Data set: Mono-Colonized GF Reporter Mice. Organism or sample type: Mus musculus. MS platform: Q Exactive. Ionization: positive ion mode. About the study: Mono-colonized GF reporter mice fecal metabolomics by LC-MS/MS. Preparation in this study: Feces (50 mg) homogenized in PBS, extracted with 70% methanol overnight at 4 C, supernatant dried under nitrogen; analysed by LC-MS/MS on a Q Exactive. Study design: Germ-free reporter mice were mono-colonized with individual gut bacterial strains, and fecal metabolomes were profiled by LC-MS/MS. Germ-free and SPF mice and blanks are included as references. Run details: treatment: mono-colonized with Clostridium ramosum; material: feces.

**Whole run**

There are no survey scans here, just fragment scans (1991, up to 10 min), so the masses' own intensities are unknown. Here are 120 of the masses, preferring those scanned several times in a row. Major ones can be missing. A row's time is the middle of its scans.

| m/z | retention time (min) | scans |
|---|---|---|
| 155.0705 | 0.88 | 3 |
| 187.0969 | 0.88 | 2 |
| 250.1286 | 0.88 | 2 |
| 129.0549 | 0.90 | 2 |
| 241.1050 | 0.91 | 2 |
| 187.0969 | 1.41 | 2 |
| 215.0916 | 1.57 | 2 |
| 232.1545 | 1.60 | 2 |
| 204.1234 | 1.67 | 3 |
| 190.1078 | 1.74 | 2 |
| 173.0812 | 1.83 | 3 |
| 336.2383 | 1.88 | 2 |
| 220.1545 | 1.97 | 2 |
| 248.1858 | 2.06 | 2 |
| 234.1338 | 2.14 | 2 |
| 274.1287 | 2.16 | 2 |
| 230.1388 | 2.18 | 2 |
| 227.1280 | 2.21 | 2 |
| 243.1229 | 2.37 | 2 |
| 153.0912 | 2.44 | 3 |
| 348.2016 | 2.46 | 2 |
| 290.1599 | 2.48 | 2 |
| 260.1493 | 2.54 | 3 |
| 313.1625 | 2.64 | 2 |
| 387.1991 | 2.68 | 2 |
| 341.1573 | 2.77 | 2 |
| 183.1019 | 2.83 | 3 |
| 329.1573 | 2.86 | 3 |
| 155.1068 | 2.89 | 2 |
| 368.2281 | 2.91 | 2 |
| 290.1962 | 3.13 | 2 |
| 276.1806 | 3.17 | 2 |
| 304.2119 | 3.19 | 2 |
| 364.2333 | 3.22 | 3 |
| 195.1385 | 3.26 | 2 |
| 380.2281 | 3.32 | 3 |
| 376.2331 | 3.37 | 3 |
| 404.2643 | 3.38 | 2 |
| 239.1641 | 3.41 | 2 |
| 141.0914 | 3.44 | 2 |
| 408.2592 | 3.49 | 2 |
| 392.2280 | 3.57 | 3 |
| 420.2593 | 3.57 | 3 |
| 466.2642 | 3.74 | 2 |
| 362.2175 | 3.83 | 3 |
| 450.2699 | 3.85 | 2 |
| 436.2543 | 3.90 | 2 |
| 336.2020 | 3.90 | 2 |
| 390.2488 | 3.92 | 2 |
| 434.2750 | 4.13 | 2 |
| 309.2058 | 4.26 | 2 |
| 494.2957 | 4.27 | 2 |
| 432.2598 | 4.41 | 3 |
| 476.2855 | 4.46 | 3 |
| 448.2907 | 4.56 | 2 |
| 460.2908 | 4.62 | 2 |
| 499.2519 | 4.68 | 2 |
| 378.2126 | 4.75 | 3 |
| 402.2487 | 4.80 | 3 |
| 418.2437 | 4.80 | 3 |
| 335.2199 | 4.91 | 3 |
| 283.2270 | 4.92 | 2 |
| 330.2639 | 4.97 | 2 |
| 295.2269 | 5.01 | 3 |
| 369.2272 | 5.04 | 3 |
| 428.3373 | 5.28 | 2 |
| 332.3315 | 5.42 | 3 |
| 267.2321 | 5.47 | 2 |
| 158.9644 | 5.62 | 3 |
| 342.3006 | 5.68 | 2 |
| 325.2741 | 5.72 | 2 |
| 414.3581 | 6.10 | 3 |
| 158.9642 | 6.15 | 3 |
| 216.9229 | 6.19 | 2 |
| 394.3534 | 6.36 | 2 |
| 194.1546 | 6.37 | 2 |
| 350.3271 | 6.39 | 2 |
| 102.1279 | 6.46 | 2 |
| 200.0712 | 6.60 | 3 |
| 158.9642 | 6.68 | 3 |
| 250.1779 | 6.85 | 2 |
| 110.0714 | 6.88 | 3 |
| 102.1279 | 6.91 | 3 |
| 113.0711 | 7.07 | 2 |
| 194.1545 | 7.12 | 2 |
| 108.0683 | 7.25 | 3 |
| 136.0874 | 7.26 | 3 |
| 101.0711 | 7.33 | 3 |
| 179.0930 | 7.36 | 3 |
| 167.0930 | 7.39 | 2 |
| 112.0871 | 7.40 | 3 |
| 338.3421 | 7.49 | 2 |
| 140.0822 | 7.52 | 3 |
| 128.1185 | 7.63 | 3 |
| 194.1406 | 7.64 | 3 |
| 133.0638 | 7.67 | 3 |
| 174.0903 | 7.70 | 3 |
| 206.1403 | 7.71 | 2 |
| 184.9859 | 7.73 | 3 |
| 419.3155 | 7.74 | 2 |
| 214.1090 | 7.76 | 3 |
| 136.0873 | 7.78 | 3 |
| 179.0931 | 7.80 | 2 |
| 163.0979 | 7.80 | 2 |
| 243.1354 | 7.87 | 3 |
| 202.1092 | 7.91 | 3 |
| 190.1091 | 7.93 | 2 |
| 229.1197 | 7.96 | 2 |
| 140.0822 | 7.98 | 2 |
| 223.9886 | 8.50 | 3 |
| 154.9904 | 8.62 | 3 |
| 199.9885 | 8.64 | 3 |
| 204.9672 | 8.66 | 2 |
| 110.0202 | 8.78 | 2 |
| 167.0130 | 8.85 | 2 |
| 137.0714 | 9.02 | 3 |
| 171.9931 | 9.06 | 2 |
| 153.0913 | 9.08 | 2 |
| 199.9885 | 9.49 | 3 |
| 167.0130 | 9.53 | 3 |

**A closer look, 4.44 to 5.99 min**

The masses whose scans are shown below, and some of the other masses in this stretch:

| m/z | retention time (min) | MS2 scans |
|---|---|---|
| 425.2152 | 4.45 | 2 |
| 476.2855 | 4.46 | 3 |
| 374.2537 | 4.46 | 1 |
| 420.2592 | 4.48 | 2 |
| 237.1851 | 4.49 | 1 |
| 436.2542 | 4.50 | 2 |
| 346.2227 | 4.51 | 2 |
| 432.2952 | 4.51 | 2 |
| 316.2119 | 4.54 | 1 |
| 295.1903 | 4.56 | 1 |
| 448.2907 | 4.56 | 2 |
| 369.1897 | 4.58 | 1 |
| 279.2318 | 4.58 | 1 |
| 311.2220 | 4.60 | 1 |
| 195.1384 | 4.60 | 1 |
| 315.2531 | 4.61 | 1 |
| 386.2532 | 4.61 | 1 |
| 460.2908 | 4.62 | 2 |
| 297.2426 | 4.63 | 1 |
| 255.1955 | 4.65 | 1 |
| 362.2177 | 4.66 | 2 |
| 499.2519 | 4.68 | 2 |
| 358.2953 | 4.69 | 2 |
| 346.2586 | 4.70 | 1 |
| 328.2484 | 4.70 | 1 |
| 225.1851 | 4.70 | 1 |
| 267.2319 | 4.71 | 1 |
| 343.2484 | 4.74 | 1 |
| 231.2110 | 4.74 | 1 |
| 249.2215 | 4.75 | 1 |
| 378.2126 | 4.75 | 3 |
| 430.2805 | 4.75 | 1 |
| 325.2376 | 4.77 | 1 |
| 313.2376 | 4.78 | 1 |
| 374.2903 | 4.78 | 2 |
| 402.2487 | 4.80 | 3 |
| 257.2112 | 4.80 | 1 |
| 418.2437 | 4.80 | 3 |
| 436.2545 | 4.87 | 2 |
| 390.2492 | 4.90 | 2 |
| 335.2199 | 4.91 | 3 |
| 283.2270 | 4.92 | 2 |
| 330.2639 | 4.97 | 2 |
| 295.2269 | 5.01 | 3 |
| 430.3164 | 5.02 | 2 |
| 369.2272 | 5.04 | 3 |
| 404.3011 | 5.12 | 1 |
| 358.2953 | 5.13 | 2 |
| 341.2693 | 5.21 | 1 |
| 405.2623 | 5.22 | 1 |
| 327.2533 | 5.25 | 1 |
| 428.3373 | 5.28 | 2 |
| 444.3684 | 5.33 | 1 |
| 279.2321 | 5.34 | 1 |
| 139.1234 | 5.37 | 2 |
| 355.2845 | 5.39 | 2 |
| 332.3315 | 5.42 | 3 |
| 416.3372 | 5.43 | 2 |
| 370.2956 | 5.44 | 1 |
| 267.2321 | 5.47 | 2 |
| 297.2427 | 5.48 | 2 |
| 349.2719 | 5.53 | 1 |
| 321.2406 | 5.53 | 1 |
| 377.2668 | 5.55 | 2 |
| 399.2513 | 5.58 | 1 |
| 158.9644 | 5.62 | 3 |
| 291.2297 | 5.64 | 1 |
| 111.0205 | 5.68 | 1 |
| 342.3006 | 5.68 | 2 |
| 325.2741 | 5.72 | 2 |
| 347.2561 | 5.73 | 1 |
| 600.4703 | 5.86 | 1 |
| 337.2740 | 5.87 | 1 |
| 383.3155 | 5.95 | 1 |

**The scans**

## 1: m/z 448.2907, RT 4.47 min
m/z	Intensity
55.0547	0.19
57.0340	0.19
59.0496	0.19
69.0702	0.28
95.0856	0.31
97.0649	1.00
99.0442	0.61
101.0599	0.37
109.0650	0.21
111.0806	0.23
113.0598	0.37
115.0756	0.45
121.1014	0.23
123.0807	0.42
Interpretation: C22H42NO8+; most likely C22H38O8 as [M+NH4]+. No structure assigned.
Peak formulas, by exact mass: 55.0547 C4H7+ | 57.0340 C3H5O+ | 59.0496 C3H7O+ | 69.0702 C5H9+ | 95.0856 C7H11+ | 97.0649 C6H9O+ | 99.0442 C5H7O2+ | 101.0599 C5H9O2+ | 109.0650 C7H9O+ | 111.0806 C7H11O+ | 113.0598 C6H9O2+ | 115.0756 C6H11O2+

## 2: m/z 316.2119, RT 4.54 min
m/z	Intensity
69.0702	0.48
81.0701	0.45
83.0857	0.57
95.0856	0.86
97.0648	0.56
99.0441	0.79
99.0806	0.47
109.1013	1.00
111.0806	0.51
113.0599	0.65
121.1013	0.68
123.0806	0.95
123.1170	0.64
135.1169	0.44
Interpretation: Ion formula probably C16H30NO5+.
Peak formulas, by exact mass: 69.0702 C5H9+ | 81.0701 C6H9+ | 83.0857 C6H11+ | 95.0856 C7H11+ | 97.0648 C6H9O+ | 99.0441 C5H7O2+ | 99.0806 C6H11O+ | 109.1013 C8H13+ | 111.0806 C7H11O+ | 113.0599 C6H9O2+ | 123.1170 C9H15+ | 135.1169 C10H15+

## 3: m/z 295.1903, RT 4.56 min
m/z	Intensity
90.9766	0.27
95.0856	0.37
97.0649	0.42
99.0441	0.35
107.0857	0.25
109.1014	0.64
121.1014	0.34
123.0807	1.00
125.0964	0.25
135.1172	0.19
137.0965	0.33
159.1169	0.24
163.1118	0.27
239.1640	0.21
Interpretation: Composition C17H27O4+; not identified further.
Peak formulas, by exact mass: 95.0856 C7H11+ | 97.0649 C6H9O+ | 99.0441 C5H7O2+ | 107.0857 C8H11+ | 109.1014 C8H13+ | 125.0964 C8H13O+ | 135.1172 C10H15+ | 159.1169 C12H15+ | 163.1118 C11H15O+ | 239.1640 C14H23O3+

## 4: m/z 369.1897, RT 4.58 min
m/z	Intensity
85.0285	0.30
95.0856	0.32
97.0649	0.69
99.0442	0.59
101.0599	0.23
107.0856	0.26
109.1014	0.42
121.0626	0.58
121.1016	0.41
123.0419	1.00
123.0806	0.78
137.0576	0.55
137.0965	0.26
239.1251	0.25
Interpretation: Small ions: 109.1014 C8H13+, 107.0856 C8H11+, 101.0599 C5H9O2+, 99.0442 C5H7O2+, 97.0649 C6H9O+, 95.0856 C7H11+, 85.0285 C4H5O2+.

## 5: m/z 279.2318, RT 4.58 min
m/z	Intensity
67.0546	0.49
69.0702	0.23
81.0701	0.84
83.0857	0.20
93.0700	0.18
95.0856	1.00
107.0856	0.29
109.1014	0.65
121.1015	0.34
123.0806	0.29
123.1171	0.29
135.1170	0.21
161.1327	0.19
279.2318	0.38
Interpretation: Composition C18H31O2+; not identified further. Likely class: Fatty Acyls.
Peak formulas, by exact mass: 67.0546 C5H7+ | 69.0702 C5H9+ | 81.0701 C6H9+ | 83.0857 C6H11+ | 93.0700 C7H9+ | 95.0856 C7H11+ | 107.0856 C8H11+ | 109.1014 C8H13+ | 123.1171 C9H15+ | 135.1170 C10H15+ | 161.1327 C12H17+ | 279.2318 C18H31O2+ (precursor)

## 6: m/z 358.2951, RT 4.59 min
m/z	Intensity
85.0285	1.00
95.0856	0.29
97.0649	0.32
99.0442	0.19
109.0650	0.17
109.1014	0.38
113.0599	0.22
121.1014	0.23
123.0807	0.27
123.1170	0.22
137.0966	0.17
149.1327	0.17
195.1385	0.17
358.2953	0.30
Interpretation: Ion formula probably C20H40NO4+.
Peak formulas, by exact mass: 85.0285 C4H5O2+ | 95.0856 C7H11+ | 97.0649 C6H9O+ | 99.0442 C5H7O2+ | 109.0650 C7H9O+ | 109.1014 C8H13+ | 113.0599 C6H9O2+ | 123.1170 C9H15+ | 149.1327 C11H17+ | 195.1385 C12H19O2+ | 358.2953 C20H40NO4+ (precursor)

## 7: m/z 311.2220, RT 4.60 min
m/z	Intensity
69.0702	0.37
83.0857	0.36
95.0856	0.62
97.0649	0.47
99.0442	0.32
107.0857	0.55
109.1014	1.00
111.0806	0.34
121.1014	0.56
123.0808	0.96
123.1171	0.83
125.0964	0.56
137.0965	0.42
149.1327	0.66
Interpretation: Composition C18H31O4+; not identified further.
Peak formulas, by exact mass: 69.0702 C5H9+ | 83.0857 C6H11+ | 95.0856 C7H11+ | 97.0649 C6H9O+ | 99.0442 C5H7O2+ | 107.0857 C8H11+ | 109.1014 C8H13+ | 111.0806 C7H11O+ | 123.1171 C9H15+ | 125.0964 C8H13O+ | 149.1327 C11H17+

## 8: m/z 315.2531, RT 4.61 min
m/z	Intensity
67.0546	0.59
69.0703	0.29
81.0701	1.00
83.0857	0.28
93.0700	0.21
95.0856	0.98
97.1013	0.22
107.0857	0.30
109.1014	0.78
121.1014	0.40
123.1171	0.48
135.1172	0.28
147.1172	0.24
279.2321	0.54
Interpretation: C18H35O4+; most likely C18H34O4 as [M+H]+. No structure assigned.
Peak formulas, by exact mass: 67.0546 C5H7+ | 69.0703 C5H9+ | 81.0701 C6H9+ | 83.0857 C6H11+ | 93.0700 C7H9+ | 95.0856 C7H11+ | 97.1013 C7H13+ | 107.0857 C8H11+ | 109.1014 C8H13+ | 123.1171 C9H15+ | 135.1172 C10H15+ | 147.1172 C11H15+ | 279.2321 C18H31O2+
Ranked candidates for C18H34O4 [M+H]+: 18-hydroxy-(9,10)-epoxy-octadecanoate, O=C(O)CCCCCCCC1OC1CCCCCCCCO 0.10 | none of these 0.90

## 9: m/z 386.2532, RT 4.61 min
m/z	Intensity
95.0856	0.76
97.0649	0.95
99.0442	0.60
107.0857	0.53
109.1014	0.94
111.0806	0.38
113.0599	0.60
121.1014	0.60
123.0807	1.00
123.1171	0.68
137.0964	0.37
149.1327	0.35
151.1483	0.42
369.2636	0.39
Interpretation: Ion formula probably C20H36NO6+.
Peak formulas, by exact mass: 95.0856 C7H11+ | 97.0649 C6H9O+ | 99.0442 C5H7O2+ | 107.0857 C8H11+ | 109.1014 C8H13+ | 111.0806 C7H11O+ | 113.0599 C6H9O2+ | 123.1171 C9H15+ | 149.1327 C11H17+ | 151.1483 C11H19+

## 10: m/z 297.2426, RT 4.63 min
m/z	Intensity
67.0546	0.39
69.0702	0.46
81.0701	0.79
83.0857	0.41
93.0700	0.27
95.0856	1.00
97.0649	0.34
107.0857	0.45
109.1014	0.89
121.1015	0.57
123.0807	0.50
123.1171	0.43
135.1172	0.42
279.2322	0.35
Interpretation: Comes out with scan 8, and together they fit one molecule, C18H34O4, as [M+H]+ there and [M+H-H2O]+ here. A weak lead: FA 18:1;O2, C18H34O4, [M+H-H2O]+.
Peak formulas, by exact mass: 67.0546 C5H7+ | 69.0702 C5H9+ | 81.0701 C6H9+ | 83.0857 C6H11+ | 93.0700 C7H9+ | 95.0856 C7H11+ | 97.0649 C6H9O+ | 107.0857 C8H11+ | 109.1014 C8H13+ | 123.1171 C9H15+ | 135.1172 C10H15+ | 279.2322 C18H31O2+

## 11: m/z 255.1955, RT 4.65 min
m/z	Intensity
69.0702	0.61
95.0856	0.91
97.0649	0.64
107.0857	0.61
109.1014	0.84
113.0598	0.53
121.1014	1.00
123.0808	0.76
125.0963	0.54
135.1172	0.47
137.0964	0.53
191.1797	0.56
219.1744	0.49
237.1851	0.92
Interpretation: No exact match. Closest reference: 1-methyl-4-(6-methylhept-5-en-2-yl)-2,3-dioxabicyclo[2.2.2]oct-5-ene, CC(C)=CCCC(C)C12C=CC(C)(CC1)OO2 ([M+H]+ 237.1849), shifted by +18.0106 (+H2O). Ion formula C15H27O3+. The link is tentative.
Peak formulas, by exact mass: 69.0702 C5H9+ | 95.0856 C7H11+ | 97.0649 C6H9O+ | 107.0857 C8H11+ | 109.1014 C8H13+ | 113.0598 C6H9O2+ | 125.0963 C8H13O+ | 135.1172 C10H15+ | 191.1797 C14H23+ | 219.1744 C15H23O+ | 237.1851 C15H25O2+

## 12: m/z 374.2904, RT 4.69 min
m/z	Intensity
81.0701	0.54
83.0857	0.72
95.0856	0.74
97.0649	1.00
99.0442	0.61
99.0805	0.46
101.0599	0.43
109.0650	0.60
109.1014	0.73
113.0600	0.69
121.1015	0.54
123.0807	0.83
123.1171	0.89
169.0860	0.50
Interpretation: C20H40NO5+; most likely C20H36O5 as [M+NH4]+. No structure assigned.
Peak formulas, by exact mass: 81.0701 C6H9+ | 83.0857 C6H11+ | 95.0856 C7H11+ | 97.0649 C6H9O+ | 99.0442 C5H7O2+ | 99.0805 C6H11O+ | 101.0599 C5H9O2+ | 109.0650 C7H9O+ | 109.1014 C8H13+ | 113.0600 C6H9O2+ | 123.1171 C9H15+ | 169.0860 C9H13O3+

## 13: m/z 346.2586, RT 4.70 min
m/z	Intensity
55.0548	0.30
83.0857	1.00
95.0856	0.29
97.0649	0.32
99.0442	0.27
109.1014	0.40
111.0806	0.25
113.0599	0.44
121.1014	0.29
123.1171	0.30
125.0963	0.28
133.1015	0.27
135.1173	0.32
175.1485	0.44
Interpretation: C18H36NO5+; most likely C18H32O5 as [M+NH4]+. No structure assigned.
Peak formulas, by exact mass: 55.0548 C4H7+ | 83.0857 C6H11+ | 95.0856 C7H11+ | 97.0649 C6H9O+ | 99.0442 C5H7O2+ | 109.1014 C8H13+ | 111.0806 C7H11O+ | 113.0599 C6H9O2+ | 123.1171 C9H15+ | 125.0963 C8H13O+ | 133.1015 C10H13+ | 135.1173 C10H15+ | 175.1485 C13H19+

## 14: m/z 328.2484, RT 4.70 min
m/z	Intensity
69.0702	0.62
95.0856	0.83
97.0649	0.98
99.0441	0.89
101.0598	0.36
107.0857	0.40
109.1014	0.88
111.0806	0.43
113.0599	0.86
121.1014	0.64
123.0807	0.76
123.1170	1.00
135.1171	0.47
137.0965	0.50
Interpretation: Composition C18H34NO4+; not identified further.
Peak formulas, by exact mass: 69.0702 C5H9+ | 95.0856 C7H11+ | 97.0649 C6H9O+ | 99.0441 C5H7O2+ | 101.0598 C5H9O2+ | 107.0857 C8H11+ | 109.1014 C8H13+ | 111.0806 C7H11O+ | 113.0599 C6H9O2+ | 123.1170 C9H15+ | 135.1171 C10H15+

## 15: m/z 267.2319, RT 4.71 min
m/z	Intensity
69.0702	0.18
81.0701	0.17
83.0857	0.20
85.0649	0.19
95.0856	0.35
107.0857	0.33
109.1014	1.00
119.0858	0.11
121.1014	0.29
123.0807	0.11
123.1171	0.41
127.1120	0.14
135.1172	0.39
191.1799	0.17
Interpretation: C17H31O2+; most likely C17H30O2 as [M+H]+. No structure assigned.
Peak formulas, by exact mass: 69.0702 C5H9+ | 81.0701 C6H9+ | 83.0857 C6H11+ | 85.0649 C5H9O+ | 95.0856 C7H11+ | 107.0857 C8H11+ | 109.1014 C8H13+ | 119.0858 C9H11+ | 123.1171 C9H15+ | 127.1120 C8H15O+ | 135.1172 C10H15+ | 191.1799 C14H23+

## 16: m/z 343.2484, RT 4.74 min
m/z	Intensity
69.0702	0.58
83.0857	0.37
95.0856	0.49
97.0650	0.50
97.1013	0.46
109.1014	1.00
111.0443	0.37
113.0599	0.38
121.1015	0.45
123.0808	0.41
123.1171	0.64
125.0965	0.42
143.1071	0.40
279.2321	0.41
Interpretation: C19H35O5+; most likely C19H34O5 as [M+H]+. No structure assigned.
Peak formulas, by exact mass: 69.0702 C5H9+ | 83.0857 C6H11+ | 95.0856 C7H11+ | 97.0650 C6H9O+ | 97.1013 C7H13+ | 109.1014 C8H13+ | 111.0443 C6H7O2+ | 113.0599 C6H9O2+ | 123.1171 C9H15+ | 125.0965 C8H13O+ | 143.1071 C8H15O2+ | 279.2321 C18H31O2+
Ranked candidates for C19H34O5 [M+H]+: 2,2,14,14-tetramethyl-8-oxopentadecanedioic acid, CC(C)(CCCCCC(=O)CCCCCC(C)(C)C(=O)O)C(=O)O 0.28 | none of these 0.72

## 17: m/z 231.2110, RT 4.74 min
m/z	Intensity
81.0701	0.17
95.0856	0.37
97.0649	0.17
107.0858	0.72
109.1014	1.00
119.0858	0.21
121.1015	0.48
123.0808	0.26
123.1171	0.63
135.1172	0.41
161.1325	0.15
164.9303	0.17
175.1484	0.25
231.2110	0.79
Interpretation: Elutes with scan 15, and together they fit one molecule, C17H30O2, as [M+H]+ there and [M+H-2H2O]+ here. The ion is then C17H27+.
Peak formulas, by exact mass: 81.0701 C6H9+ | 95.0856 C7H11+ | 107.0858 C8H11+ | 109.1014 C8H13+ | 119.0858 C9H11+ | 123.1171 C9H15+ | 135.1172 C10H15+ | 161.1325 C12H17+ | 175.1484 C13H19+ | 231.2110 C17H27+ (precursor)
Ranked candidates for C17H28O [M+H-H2O]+: OC1(C2CCC3CCCCC3C2)C2CCCCC21 0.10 | 8-(cyclohepten-1-yl)spiro[4.5]decan-8-ol, OC1(C2=CCCCCC2)CCC2(CCCC2)CC1 0.05 | di(cycloocten-1-yl)methanol, OC(C1=CCCCCCC1)C1=CCCCCCC1 0.04 | none of these 0.81

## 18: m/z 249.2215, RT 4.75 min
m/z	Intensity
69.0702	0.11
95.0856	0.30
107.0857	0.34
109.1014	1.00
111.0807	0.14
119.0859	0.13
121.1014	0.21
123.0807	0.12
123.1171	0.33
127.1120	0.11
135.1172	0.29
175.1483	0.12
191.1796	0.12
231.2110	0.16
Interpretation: Elutes with scan 15, and together they fit one molecule, C17H30O2, as [M+H]+ there and [M+H-H2O]+ here. The ion is then C17H29O+.
Peak formulas, by exact mass: 69.0702 C5H9+ | 95.0856 C7H11+ | 107.0857 C8H11+ | 109.1014 C8H13+ | 111.0807 C7H11O+ | 119.0859 C9H11+ | 123.1171 C9H15+ | 127.1120 C8H15O+ | 135.1172 C10H15+ | 175.1483 C13H19+ | 191.1796 C14H23+ | 231.2110 C17H27+

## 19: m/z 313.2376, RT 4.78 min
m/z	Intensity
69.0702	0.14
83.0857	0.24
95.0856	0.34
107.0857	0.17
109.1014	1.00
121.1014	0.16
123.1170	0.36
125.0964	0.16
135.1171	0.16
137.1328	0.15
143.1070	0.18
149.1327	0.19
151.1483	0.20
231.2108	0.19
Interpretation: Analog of Nephrosteranic acid (CCCCCCCCCCCC1OC(=O)C(C)C1C(=O)O); mass difference +14.0157, +CH2. Likely C18H32O4, observed as [M+H]+. The link is tentative.
Peak formulas, by exact mass: 69.0702 C5H9+ | 83.0857 C6H11+ | 95.0856 C7H11+ | 107.0857 C8H11+ | 109.1014 C8H13+ | 123.1170 C9H15+ | 125.0964 C8H13O+ | 135.1171 C10H15+ | 137.1328 C10H17+ | 149.1327 C11H17+ | 151.1483 C11H19+ | 231.2108 C17H27+

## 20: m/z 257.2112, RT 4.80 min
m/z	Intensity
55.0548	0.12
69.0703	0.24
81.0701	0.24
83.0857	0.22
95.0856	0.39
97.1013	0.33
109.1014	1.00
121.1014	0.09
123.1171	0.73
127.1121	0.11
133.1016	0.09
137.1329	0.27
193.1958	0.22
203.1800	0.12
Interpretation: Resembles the [M+H-H2O]+ spectrum of FA 13:1;O2 (m/z 227.1642); the precursor differs by +C2H6. Ion formula C15H29O3+. The scaffold is a hypothesis.
Peak formulas, by exact mass: 55.0548 C4H7+ | 69.0703 C5H9+ | 81.0701 C6H9+ | 83.0857 C6H11+ | 95.0856 C7H11+ | 97.1013 C7H13+ | 109.1014 C8H13+ | 123.1171 C9H15+ | 127.1121 C8H15O+ | 137.1329 C10H17+ | 193.1958 C14H25+

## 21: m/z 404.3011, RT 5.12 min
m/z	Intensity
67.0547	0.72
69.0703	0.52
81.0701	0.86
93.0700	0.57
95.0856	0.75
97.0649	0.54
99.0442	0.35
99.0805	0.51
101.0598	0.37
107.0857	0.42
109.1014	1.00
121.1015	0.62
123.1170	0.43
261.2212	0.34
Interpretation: C21H42NO6+; most likely C21H38O6 as [M+NH4]+. No structure assigned.
Peak formulas, by exact mass: 67.0547 C5H7+ | 69.0703 C5H9+ | 81.0701 C6H9+ | 93.0700 C7H9+ | 95.0856 C7H11+ | 97.0649 C6H9O+ | 99.0442 C5H7O2+ | 99.0805 C6H11O+ | 101.0598 C5H9O2+ | 107.0857 C8H11+ | 109.1014 C8H13+ | 123.1170 C9H15+ | 261.2212 C18H29O+

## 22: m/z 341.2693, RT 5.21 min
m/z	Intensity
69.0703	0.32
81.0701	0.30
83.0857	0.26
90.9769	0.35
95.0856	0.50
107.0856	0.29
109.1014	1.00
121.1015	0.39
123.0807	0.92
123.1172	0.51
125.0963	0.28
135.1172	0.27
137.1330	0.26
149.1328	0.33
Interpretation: C20H37O4+; most likely C20H36O4 as [M+H]+. No structure assigned.
Peak formulas, by exact mass: 69.0703 C5H9+ | 81.0701 C6H9+ | 83.0857 C6H11+ | 95.0856 C7H11+ | 107.0856 C8H11+ | 109.1014 C8H13+ | 123.1172 C9H15+ | 125.0963 C8H13O+ | 135.1172 C10H15+ | 137.1330 C10H17+ | 149.1328 C11H17+

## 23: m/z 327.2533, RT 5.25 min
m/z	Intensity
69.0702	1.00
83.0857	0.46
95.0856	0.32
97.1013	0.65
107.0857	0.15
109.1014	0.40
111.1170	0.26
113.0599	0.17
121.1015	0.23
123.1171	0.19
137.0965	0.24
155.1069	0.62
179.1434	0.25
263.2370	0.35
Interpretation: Composition C19H35O4+; not identified further.
Peak formulas, by exact mass: 69.0702 C5H9+ | 83.0857 C6H11+ | 95.0856 C7H11+ | 97.1013 C7H13+ | 107.0857 C8H11+ | 109.1014 C8H13+ | 111.1170 C8H15+ | 113.0599 C6H9O2+ | 123.1171 C9H15+ | 155.1069 C9H15O2+ | 179.1434 C12H19O+ | 263.2370 C18H31O+

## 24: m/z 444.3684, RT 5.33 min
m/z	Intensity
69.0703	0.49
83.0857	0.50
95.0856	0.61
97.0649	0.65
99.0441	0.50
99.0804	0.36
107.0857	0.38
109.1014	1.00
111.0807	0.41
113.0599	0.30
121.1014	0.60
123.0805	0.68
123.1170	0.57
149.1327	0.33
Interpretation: Composition C25H50NO5+; not identified further.
Peak formulas, by exact mass: 69.0703 C5H9+ | 83.0857 C6H11+ | 95.0856 C7H11+ | 97.0649 C6H9O+ | 99.0441 C5H7O2+ | 99.0804 C6H11O+ | 107.0857 C8H11+ | 109.1014 C8H13+ | 111.0807 C7H11O+ | 113.0599 C6H9O2+ | 123.1170 C9H15+ | 149.1327 C11H17+

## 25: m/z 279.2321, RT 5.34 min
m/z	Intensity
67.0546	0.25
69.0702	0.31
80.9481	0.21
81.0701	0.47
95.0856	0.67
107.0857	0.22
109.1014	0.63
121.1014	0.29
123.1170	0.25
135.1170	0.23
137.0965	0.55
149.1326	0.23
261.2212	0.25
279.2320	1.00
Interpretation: [M+H]+ of C18H30O2. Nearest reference: FA 18:3; the fit is partial. Class: fatty acid.
Peak formulas, by exact mass: 67.0546 C5H7+ | 69.0702 C5H9+ | 81.0701 C6H9+ | 95.0856 C7H11+ | 107.0857 C8H11+ | 109.1014 C8H13+ | 123.1170 C9H15+ | 135.1170 C10H15+ | 149.1326 C11H17+ | 261.2212 C18H29O+ | 279.2320 C18H31O2+ (precursor)

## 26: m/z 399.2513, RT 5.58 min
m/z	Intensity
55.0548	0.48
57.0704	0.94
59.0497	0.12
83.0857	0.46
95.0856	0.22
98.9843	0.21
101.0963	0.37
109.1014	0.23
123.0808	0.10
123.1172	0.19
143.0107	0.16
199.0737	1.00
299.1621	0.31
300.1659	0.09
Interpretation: [M+H]+ of C18H39O7P; best candidate, uncertain: Tri(butoxyethyl)phosphate, CCCCOCCOP(=O)(OCCOCCCC)OCCOCCCC.
Peak formulas, by exact mass: 55.0548 C4H7+ | 57.0704 C4H9+ | 59.0497 C3H7O+ | 83.0857 C6H11+ | 95.0856 C7H11+ | 98.9843 H4O4P+ | 101.0963 C6H13O+ | 109.1014 C8H13+ | 123.1172 C9H15+ | 143.0107 C2H8O5P+ | 199.0737 C6H16O5P+ | 299.1621 C12H28O6P+
Ranked candidates for C18H39O7P [M+H]+: Tri(butoxyethyl)phosphate, CCCCOCCOP(=O)(OCCOCCCC)OCCOCCCC 0.67 | tris[2-(2-methylpropoxy)ethyl] phosphate, CC(C)COCCOP(=O)(OCCOCC(C)C)OCCOCC(C)C 0.03 | tris(2-butan-2-yloxyethyl) phosphate, CCC(C)OCCOP(=O)(OCCOC(C)CC)OCCOC(C)CC 0.03 | none of these 0.27

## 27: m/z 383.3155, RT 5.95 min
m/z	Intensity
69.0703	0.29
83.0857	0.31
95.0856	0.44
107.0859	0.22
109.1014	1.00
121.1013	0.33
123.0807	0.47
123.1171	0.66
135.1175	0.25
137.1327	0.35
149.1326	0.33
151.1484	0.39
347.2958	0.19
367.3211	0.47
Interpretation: C23H43O4+; most likely C23H42O4 as [M+H]+. No structure assigned.
Peak formulas, by exact mass: 69.0703 C5H9+ | 83.0857 C6H11+ | 95.0856 C7H11+ | 107.0859 C8H11+ | 109.1014 C8H13+ | 123.1171 C9H15+ | 135.1175 C10H15+ | 137.1327 C10H17+ | 149.1326 C11H17+ | 151.1484 C11H19+ | 347.2958 C23H39O2+

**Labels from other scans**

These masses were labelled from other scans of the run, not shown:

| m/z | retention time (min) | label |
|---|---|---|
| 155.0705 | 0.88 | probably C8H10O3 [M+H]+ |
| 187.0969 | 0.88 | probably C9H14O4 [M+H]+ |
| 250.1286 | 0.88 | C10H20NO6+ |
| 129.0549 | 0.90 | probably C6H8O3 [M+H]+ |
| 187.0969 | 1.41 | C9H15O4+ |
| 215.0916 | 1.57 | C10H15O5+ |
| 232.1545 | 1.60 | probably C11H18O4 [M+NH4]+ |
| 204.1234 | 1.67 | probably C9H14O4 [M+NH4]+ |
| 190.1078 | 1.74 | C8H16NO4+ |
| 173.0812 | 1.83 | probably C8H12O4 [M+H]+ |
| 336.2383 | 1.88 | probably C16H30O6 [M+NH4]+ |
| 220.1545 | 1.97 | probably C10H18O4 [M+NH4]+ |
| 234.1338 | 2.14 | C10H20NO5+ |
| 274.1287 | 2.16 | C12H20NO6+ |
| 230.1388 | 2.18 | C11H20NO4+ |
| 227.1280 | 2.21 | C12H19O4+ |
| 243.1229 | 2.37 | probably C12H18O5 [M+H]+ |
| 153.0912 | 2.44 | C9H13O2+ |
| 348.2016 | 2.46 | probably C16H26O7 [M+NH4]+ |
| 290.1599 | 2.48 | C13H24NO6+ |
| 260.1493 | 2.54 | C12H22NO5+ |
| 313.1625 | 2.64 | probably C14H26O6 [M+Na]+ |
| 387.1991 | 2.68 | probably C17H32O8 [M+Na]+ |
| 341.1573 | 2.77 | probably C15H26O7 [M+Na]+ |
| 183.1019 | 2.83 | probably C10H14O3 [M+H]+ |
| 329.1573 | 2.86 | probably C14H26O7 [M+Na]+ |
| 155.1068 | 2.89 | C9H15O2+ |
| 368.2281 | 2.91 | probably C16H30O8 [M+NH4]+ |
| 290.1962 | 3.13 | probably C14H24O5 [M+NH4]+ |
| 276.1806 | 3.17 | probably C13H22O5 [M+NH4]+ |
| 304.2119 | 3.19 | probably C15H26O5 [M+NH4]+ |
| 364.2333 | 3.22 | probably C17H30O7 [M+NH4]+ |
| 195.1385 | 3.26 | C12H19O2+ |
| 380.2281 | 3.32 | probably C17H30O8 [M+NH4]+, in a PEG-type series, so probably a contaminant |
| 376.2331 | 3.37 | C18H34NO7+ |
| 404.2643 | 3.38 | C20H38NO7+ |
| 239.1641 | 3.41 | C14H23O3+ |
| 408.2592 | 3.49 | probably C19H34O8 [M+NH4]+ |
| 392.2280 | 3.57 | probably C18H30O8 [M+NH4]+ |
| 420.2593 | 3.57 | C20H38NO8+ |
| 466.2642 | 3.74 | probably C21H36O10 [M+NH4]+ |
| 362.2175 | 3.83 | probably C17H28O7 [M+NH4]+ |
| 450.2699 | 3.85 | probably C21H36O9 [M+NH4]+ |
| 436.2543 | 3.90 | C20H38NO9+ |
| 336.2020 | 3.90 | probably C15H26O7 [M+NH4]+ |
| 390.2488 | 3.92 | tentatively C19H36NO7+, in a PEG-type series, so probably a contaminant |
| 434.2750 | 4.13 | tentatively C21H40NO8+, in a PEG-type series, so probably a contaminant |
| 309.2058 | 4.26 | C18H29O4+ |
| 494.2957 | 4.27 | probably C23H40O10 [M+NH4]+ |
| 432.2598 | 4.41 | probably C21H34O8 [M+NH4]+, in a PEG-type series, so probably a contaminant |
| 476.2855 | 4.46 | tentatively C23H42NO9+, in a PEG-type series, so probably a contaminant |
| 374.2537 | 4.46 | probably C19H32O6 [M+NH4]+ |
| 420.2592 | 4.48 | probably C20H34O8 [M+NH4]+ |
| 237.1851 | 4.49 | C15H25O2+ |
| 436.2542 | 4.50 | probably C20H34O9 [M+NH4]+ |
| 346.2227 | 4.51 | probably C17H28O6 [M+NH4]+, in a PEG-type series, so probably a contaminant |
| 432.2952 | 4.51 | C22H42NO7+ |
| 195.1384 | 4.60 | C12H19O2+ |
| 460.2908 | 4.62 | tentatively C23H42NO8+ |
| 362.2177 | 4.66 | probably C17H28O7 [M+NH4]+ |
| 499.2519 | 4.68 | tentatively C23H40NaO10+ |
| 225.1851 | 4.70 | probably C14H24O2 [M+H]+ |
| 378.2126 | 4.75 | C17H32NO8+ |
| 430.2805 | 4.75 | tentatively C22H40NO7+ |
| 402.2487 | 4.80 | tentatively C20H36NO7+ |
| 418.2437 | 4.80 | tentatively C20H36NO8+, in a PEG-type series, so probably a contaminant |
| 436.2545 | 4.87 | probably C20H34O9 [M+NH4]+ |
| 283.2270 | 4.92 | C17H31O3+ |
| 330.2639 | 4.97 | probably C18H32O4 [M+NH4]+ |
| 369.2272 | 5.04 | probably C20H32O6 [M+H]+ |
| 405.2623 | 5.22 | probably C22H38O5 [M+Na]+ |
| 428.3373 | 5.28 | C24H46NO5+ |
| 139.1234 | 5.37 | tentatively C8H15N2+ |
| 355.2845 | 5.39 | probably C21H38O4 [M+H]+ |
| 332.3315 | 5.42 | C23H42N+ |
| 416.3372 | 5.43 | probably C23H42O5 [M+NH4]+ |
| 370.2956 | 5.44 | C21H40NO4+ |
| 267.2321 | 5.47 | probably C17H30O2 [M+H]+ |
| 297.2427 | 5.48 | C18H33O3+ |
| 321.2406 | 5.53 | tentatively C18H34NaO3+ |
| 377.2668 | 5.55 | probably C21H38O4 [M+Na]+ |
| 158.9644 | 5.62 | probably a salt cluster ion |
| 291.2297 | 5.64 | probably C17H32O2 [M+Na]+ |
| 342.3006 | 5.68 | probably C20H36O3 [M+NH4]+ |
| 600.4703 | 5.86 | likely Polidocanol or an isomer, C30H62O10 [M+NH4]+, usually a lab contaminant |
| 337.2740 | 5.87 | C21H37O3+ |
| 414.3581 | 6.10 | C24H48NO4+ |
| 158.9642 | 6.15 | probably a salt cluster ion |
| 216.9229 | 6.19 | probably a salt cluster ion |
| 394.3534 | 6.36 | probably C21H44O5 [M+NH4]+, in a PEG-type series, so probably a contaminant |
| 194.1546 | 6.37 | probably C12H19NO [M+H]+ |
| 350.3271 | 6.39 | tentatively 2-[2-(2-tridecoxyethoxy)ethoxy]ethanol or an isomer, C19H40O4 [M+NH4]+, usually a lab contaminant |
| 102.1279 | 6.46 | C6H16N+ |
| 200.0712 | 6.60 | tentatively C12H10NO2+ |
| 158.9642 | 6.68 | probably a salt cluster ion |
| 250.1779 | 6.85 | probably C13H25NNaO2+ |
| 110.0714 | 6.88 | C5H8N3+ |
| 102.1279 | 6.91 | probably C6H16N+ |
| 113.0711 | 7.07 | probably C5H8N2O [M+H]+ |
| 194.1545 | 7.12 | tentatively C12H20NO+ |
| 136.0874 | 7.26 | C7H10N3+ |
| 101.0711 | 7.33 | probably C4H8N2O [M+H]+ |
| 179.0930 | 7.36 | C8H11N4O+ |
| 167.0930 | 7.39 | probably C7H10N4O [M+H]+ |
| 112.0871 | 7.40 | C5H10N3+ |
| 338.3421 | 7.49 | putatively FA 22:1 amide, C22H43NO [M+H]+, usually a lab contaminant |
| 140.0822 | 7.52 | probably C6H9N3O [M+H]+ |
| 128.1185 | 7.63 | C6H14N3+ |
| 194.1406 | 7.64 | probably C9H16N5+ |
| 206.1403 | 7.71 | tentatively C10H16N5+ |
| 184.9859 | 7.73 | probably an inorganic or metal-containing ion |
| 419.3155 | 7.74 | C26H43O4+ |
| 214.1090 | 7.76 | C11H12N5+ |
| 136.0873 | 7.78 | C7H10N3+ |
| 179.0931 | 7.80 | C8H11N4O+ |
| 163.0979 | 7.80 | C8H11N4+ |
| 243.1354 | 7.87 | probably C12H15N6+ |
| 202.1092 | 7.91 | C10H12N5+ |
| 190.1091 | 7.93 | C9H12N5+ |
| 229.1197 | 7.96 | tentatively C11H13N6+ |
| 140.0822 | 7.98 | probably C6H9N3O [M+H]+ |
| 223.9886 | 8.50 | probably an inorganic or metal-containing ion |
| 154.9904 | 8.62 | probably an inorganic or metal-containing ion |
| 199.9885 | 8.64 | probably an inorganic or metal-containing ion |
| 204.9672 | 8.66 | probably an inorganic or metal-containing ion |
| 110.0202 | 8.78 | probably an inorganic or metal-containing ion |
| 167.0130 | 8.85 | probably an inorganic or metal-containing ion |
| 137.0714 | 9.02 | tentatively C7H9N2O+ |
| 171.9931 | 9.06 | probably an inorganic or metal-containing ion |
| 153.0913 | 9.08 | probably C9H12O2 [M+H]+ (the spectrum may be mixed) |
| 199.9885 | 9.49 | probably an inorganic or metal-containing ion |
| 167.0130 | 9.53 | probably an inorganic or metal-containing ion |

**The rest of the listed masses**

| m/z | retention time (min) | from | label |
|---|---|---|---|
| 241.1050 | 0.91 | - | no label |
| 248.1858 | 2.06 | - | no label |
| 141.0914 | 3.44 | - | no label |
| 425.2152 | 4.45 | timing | probably [M+Na]+ of the molecule that gives 420.2592 (C20H34O8) |
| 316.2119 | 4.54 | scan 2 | tentatively C16H30NO5+ |
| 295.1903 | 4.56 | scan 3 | C17H27O4+ |
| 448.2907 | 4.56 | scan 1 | probably C22H38O8 [M+NH4]+ |
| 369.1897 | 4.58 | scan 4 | no label |
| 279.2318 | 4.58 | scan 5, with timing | probably [M+H-2H2O]+ of the molecule that gives 297.2426 (tentatively FA 18:1;O2) |
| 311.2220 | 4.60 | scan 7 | C18H31O4+ |
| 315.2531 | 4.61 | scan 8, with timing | probably [M+H]+ of the molecule that gives 297.2426 (tentatively FA 18:1;O2) |
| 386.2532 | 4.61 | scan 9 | tentatively C20H36NO6+ |
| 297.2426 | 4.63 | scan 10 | tentatively FA 18:1;O2, C18H34O4 [M+H-H2O]+ |
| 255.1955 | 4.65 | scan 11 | C15H27O3+ |
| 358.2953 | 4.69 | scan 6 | tentatively C20H40NO4+ |
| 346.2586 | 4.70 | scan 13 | probably C18H32O5 [M+NH4]+ |
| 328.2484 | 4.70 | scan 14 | C18H34NO4+ |
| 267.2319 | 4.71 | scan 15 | probably C17H30O2 [M+H]+ |
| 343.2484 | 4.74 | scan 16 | probably C19H34O5 [M+H]+ |
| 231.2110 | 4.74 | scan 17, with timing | probably [M+H-2H2O]+ of the molecule that gives 267.2319 (C17H30O2) |
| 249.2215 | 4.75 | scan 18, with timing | probably [M+H-H2O]+ of the molecule that gives 267.2319 (C17H30O2) |
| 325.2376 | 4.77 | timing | probably [M+H-H2O]+ of the molecule that gives 343.2484 (C19H34O5) |
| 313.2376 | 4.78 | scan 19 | probably C18H32O4 [M+H]+ |
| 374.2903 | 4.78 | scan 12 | probably C20H36O5 [M+NH4]+ |
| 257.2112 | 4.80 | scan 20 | C15H29O3+ |
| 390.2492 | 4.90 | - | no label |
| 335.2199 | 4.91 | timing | probably [M+Na]+ of the molecule that gives 330.2639 (C18H32O4) |
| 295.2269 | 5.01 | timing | probably [M+H-H2O]+ of the molecule that gives 330.2639 (C18H32O4) |
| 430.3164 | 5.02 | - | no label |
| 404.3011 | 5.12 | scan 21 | probably C21H38O6 [M+NH4]+ |
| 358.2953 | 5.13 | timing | probably [M+NH4]+ of the molecule that gives 341.2693 (C20H36O4) |
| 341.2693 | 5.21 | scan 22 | probably C20H36O4 [M+H]+ |
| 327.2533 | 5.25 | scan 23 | C19H35O4+ |
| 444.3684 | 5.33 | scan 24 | C25H50NO5+ |
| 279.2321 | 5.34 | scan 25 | tentatively FA 18:3 or an isomer, C18H30O2 [M+H]+ |
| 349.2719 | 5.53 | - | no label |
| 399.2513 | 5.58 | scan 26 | tentatively Tri(butoxyethyl)phosphate, C18H39O7P [M+H]+, usually a lab contaminant |
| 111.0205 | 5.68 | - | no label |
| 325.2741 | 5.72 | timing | probably [M+H]+ of the molecule that gives 342.3006 (C20H36O3) |
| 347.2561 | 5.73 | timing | probably [M+Na]+ of the molecule that gives 342.3006 (C20H36O3) |
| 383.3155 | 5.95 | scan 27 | probably C23H42O4 [M+H]+ |
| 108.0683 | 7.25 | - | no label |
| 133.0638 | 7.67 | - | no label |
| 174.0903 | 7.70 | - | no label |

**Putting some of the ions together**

- At 4.48 min, 2 masses probably come from one molecule, C20H34O8: 420.2592 [M+NH4]+ and 425.2152 [M+Na]+.
- At 4.63 min, 3 masses probably come from one molecule, tentatively FA 18:1;O2 (C18H34O4): 297.2426 [M+H-H2O]+, 315.2531 [M+H]+ and 279.2318 [M+H-2H2O]+.
- At 4.71 min, 3 masses probably come from one molecule, C17H30O2: 267.2319 [M+H]+, 249.2215 [M+H-H2O]+ and 231.2110 [M+H-2H2O]+.
- At 4.74 min, 2 masses probably come from one molecule, C19H34O5: 343.2484 [M+H]+ and 325.2376 [M+H-H2O]+.
- At 4.97 min, 3 masses probably come from one molecule, C18H32O4: 330.2639 [M+NH4]+, 335.2199 [M+Na]+ and 295.2269 [M+H-H2O]+.
- At 5.21 min, 2 masses probably come from one molecule, C20H36O4: 341.2693 [M+H]+ and 358.2953 [M+NH4]+.
- At 5.68 min, 3 masses probably come from one molecule, C20H36O3: 342.3006 [M+NH4]+, 325.2741 [M+H]+ and 347.2561 [M+Na]+.